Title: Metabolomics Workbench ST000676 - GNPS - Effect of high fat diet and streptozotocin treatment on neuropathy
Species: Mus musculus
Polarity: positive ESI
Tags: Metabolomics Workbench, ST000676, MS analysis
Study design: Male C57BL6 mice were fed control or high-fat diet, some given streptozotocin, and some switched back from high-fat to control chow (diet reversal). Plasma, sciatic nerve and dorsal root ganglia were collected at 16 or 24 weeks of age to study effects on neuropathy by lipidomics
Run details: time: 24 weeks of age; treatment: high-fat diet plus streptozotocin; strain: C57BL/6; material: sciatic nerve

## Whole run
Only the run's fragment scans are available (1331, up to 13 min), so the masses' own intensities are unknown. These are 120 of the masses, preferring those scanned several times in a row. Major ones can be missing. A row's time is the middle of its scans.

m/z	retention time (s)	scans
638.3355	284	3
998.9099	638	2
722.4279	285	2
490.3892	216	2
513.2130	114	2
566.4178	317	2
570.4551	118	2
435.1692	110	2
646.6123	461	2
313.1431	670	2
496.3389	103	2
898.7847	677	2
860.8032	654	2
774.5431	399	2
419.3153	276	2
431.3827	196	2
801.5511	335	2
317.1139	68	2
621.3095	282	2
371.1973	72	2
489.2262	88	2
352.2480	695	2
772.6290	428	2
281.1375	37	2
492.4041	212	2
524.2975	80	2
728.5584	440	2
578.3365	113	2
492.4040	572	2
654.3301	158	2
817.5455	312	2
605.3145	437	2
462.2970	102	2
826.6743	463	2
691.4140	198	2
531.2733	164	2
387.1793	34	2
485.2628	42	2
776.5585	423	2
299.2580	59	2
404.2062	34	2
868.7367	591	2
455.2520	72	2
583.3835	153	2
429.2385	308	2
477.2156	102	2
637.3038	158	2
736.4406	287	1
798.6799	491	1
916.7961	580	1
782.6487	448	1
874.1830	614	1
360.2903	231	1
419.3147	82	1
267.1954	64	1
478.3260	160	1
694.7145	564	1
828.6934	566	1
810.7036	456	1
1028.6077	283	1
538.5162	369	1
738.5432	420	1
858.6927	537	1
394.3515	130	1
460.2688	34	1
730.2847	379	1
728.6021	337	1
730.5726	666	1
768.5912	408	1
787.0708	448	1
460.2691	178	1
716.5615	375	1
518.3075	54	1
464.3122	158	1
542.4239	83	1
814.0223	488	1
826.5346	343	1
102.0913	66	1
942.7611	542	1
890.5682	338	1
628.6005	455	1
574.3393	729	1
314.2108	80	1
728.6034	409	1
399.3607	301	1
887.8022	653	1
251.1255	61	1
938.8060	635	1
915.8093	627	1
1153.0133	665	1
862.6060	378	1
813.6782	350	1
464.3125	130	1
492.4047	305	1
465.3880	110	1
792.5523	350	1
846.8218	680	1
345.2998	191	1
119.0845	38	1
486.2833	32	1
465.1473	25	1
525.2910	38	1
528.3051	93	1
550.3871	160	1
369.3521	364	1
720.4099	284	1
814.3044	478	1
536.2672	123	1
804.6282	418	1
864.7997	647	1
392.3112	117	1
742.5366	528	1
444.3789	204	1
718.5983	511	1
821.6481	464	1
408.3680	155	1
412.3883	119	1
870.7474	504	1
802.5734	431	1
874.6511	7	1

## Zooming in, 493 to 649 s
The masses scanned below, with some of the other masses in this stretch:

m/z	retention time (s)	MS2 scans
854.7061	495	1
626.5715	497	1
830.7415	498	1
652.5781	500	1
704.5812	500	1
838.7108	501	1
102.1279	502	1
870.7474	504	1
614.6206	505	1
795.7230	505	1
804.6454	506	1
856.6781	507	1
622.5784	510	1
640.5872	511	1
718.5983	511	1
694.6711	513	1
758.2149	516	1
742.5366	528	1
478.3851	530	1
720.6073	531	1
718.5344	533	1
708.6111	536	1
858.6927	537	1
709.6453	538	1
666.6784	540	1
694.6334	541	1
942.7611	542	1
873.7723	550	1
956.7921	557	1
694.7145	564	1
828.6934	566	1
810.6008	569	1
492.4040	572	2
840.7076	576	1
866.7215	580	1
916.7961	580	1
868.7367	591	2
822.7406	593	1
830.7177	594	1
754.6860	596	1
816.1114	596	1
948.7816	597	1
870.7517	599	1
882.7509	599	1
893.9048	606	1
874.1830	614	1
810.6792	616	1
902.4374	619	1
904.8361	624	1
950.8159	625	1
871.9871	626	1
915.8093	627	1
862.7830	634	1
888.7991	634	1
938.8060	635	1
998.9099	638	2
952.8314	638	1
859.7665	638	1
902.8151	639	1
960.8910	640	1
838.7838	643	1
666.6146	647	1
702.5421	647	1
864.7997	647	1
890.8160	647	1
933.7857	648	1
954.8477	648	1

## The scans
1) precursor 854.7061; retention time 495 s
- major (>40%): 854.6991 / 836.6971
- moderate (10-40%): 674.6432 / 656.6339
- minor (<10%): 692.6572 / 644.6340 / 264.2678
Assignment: Precursor loses H2O to 836.6971, C6H12O6 to 674.6432. Formula: undetermined. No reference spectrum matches.

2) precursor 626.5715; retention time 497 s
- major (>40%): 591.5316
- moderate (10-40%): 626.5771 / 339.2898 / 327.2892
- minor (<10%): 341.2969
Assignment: C38H76NO5+; most likely C38H72O5 as [M+NH4]+. No structure assigned. Likely class: Glycerolipids.
Fragment ions:
327.2892 C20H39O3+
339.2898 C21H39O3+
591.5316 C38H71O4+ (H2O + NH3 lost)
626.5771 C38H76NO5+ (precursor)

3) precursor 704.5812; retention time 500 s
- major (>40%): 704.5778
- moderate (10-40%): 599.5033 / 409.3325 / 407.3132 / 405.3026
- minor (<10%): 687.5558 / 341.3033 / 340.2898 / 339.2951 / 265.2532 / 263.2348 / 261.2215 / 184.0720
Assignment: C43H78NO6+; most likely C43H74O6 as [M+NH4]+. No structure assigned. Likely class: Glycerolipids.
Fragment ions:
261.2215 C18H29O+
265.2532 C18H33O+
341.3033 C21H41O3+
407.3132 C25H43O4+
409.3325 C25H45O4+
599.5033 C39H67O4+
687.5558 C43H75O6+ (NH3 lost)
704.5778 C43H78NO6+ (precursor)

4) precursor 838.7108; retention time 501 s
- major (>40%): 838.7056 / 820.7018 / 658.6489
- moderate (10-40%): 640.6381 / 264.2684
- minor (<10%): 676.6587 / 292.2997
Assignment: Precursor loses H2O to 820.7018, C6H12O6 to 658.6489. Formula: undetermined. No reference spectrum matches.

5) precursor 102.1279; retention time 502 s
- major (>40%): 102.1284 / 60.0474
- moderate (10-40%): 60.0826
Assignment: Tentative composition C6H16N+.

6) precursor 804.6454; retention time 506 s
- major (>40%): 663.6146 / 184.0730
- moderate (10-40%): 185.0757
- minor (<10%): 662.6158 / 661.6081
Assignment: PC 37:0, C45H90NO8P, [M+H]+; phosphatidylcholine by its class-specific fragments. Sum composition; the individual chains are not resolved.
Fragment ions:
184.0730 C5H15NO4P+
661.6081 C43H81O4+

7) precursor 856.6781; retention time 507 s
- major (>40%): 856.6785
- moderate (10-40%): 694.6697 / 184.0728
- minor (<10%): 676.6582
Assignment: C49H95NO8P+; most likely C49H94NO8P as [M+H]+. No structure assigned.
Fragment ions:
184.0728 C5H15NO4P+
676.6582 C44H86NO3+
694.6697 C44H88NO4+
856.6785 C49H95NO8P+ (precursor)

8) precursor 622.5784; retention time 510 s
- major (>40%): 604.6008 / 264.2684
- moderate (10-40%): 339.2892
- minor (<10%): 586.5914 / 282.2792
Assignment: The ion is C39H76NO4+.

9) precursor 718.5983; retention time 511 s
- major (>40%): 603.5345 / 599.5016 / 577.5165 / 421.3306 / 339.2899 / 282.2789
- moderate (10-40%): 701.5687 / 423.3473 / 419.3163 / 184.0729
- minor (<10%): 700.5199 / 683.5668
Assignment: Tentative composition C44H80NO6+.
Fragment ions:
282.2789 C18H36NO+
339.2899 C21H39O3+
419.3163 C26H43O4+
421.3306 C26H45O4+
423.3473 C26H47O4+
577.5165 C37H69O4+
599.5016 C39H67O4+
603.5345 C39H71O4+
701.5687 C44H77O6+ (NH3 lost)

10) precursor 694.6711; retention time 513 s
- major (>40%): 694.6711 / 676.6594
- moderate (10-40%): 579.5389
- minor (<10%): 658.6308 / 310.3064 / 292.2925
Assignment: Tentative composition C44H88NO4+. A better scan would help confirm this.
Fragment ions:
676.6594 C44H86NO3+ (H2O lost)
694.6711 C44H88NO4+ (precursor)

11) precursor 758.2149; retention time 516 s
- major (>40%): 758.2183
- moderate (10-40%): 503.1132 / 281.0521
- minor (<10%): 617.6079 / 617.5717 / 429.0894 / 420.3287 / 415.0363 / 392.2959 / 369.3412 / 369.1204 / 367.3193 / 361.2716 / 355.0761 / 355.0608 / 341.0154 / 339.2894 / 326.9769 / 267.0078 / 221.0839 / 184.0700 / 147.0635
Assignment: Likely siloxane background ion. A better scan would help confirm this.

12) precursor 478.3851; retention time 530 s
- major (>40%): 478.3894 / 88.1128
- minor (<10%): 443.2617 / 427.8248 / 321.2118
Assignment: Tentative composition C29H52NO4+. Likely class: Steroids and steroid derivatives. A better scan would help confirm this.
Fragment ions:
88.1128 C5H14N+
478.3894 C29H52NO4+ (precursor)

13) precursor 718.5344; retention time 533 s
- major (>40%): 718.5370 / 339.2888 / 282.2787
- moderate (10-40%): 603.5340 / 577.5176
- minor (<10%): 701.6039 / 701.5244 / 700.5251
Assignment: C39H77NO8P+; most likely C39H76NO8P as [M+H]+. No structure assigned. Likely class: Glycerophospholipids.
Fragment ions:
282.2787 C18H36NO+
339.2888 C21H39O3+
577.5176 C37H69O4+
700.5251 C39H75NO7P+ (H2O lost)
718.5370 C39H77NO8P+ (precursor)

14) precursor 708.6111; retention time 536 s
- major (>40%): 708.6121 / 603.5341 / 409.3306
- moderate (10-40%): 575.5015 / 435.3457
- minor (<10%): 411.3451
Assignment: C43H82NO6+; most likely C43H78O6 as [M+NH4]+. No structure assigned. Likely class: Glycerolipids.
Fragment ions:
409.3306 C25H45O4+
411.3451 C25H47O4+
435.3457 C27H47O4+
575.5015 C37H67O4+
603.5341 C39H71O4+
708.6121 C43H82NO6+ (precursor)

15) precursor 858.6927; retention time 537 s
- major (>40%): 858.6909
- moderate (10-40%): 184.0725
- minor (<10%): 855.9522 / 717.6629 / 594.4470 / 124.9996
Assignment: phosphatidylcholine; PC 41:1; C49H96NO8P; [M+H]+.
Fragment ions:
124.9996 C2H6O4P+
184.0725 C5H15NO4P+
594.4470 C31H65NO7P+
858.6909 C49H97NO8P+ (precursor)

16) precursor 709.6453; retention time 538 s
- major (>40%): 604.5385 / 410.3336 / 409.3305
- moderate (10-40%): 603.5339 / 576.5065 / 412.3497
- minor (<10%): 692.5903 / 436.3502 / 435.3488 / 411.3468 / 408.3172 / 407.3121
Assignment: The ion is C43H85N2O5+. Another ion of the same compound would help confirm this.
Fragment ions:
409.3305 C25H45O4+
411.3468 C25H47O4+
604.5385 C39H72O4+•

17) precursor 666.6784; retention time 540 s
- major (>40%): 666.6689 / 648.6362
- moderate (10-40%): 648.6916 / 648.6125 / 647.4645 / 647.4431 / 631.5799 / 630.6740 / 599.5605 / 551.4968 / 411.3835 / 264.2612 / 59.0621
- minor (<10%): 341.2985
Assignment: Likely inorganic or metal-containing ion. A better scan would help confirm this.

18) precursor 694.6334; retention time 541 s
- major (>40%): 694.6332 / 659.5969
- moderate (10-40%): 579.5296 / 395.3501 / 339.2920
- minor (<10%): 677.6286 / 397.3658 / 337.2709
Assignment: DG 40:2, C43H80O5, [M+NH4]+; diacylglycerol by its class-specific fragments. Only the total of carbons and double bonds is known.
Fragment ions:
339.2920 C24H37N+•
395.3501 C25H47O3+
397.3658 C25H49O3+
659.5969 C43H79O4+ (H2O + NH3 lost)
694.6332 C43H84NO5+ (precursor)

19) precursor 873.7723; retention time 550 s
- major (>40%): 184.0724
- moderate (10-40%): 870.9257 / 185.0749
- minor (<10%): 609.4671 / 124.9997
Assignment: SM 46:0;O2, C51H105N2O6P, [M+H]+; sphingomyelin by its class-specific fragments. Only the total of carbons and double bonds is known.
Fragment ions:
124.9997 C2H6O4P+
184.0724 C5H15NO4P+

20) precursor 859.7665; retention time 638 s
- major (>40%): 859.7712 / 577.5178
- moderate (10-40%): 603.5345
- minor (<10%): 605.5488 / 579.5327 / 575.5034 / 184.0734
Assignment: C55H103O6+; most likely C55H102O6 as [M+H]+. No structure assigned. Likely class: Glycerolipids.
Fragment ions:
575.5034 C37H67O4+
577.5178 C37H69O4+
579.5327 C37H71O4+
603.5345 C39H71O4+
605.5488 C39H73O4+
859.7712 C55H103O6+ (precursor)

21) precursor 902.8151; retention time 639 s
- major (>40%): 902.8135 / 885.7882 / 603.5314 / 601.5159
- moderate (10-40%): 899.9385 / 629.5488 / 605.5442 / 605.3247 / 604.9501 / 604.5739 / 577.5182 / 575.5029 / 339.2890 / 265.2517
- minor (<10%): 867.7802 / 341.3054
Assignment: Level 3: TG 54:3 | C57H104O6 | [M+NH4]+. Only the total of carbons and double bonds is known.
Fragment ions:
265.2517 C18H33O+
339.2890 C21H39O3+
341.3054 C21H41O3+
575.5029 C37H67O4+
577.5182 C37H69O4+
601.5159 C39H69O4+
603.5314 C39H71O4+
629.5488 C41H73O4+
867.7802 C57H103O5+ (H2O + NH3 lost)
885.7882 C57H105O6+ (NH3 lost)
902.8135 C57H108NO6+ (precursor)

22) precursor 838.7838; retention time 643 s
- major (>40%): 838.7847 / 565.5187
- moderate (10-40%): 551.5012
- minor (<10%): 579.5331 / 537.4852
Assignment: Level 3: TG 49:0 | C52H100O6 | [M+NH4]+. Sum composition; the individual chains are not resolved.
Fragment ions:
537.4852 C34H65O4+
551.5012 C35H67O4+
565.5187 C36H69O4+
579.5331 C37H71O4+
838.7847 C52H104NO6+ (precursor)

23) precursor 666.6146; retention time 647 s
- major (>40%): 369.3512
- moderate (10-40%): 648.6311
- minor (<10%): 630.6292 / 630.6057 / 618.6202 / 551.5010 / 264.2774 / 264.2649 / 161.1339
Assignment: Level 3: CE 18:2 | C45H76O2 | [M+NH4]+. Double-bond position and branching are not determined.
Fragment ions:
369.3512 C27H45+

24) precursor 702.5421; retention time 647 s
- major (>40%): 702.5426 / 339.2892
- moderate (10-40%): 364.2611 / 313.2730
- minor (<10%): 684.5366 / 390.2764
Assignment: C39H77NO7P+; most likely C39H76NO7P as [M+H]+. No structure assigned. Likely class: Glycerophospholipids.
Fragment ions:
313.2730 C19H37O3+
339.2892 C21H39O3+
390.2764 C20H41NO4P+
702.5426 C39H77NO7P+ (precursor)

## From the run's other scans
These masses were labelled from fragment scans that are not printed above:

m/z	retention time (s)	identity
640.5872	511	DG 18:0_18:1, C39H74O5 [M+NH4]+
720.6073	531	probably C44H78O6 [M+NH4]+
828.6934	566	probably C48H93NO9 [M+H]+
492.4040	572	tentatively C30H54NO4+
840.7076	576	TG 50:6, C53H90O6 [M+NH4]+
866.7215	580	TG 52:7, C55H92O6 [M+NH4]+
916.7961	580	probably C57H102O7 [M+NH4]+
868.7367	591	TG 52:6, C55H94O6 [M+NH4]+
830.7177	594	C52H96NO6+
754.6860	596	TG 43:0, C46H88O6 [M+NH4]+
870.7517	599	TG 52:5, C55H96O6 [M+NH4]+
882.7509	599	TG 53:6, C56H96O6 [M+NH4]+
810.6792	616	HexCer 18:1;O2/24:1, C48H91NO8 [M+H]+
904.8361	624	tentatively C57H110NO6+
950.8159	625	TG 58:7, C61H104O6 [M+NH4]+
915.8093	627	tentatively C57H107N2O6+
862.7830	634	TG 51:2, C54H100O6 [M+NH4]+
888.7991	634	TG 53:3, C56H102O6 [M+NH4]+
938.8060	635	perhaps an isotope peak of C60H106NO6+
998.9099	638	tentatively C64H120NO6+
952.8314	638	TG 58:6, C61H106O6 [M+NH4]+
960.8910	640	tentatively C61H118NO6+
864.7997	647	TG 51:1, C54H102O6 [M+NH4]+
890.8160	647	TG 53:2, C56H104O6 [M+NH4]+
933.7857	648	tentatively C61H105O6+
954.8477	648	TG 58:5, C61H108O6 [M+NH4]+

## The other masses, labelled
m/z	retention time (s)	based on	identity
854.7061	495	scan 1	no label
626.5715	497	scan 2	probably C38H72O5 [M+NH4]+
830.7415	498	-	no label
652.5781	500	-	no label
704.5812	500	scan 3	probably C43H74O6 [M+NH4]+
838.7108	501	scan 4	no label
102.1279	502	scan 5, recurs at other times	tentatively C6H16N+ (perhaps background, or a peak's tail)
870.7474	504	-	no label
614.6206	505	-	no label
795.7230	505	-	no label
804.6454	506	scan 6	PC 37:0, C45H90NO8P [M+H]+
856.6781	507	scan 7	probably C49H94NO8P [M+H]+
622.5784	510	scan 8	probably C39H76NO4+
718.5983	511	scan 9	tentatively C44H80NO6+
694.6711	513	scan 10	tentatively C44H88NO4+
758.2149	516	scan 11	probably a siloxane background ion
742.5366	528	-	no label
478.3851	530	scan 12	tentatively C29H52NO4+
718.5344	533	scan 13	probably C39H76NO8P [M+H]+
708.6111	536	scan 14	probably C43H78O6 [M+NH4]+
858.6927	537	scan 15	PC 41:1, C49H96NO8P [M+H]+
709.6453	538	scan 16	probably C43H85N2O5+
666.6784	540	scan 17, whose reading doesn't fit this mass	no label
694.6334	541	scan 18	DG 40:2, C43H80O5 [M+NH4]+
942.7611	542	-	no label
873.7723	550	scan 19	SM 46:0;O2, C51H105N2O6P [M+H]+
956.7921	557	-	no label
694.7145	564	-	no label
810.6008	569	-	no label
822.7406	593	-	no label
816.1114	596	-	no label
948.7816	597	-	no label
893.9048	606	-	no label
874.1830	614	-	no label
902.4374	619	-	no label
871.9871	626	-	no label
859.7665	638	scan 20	probably C55H102O6 [M+H]+
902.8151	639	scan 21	TG 54:3, C57H104O6 [M+NH4]+
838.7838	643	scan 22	TG 49:0, C52H100O6 [M+NH4]+
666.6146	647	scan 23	CE 18:2, C45H76O2 [M+NH4]+
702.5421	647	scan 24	probably C39H76NO7P [M+H]+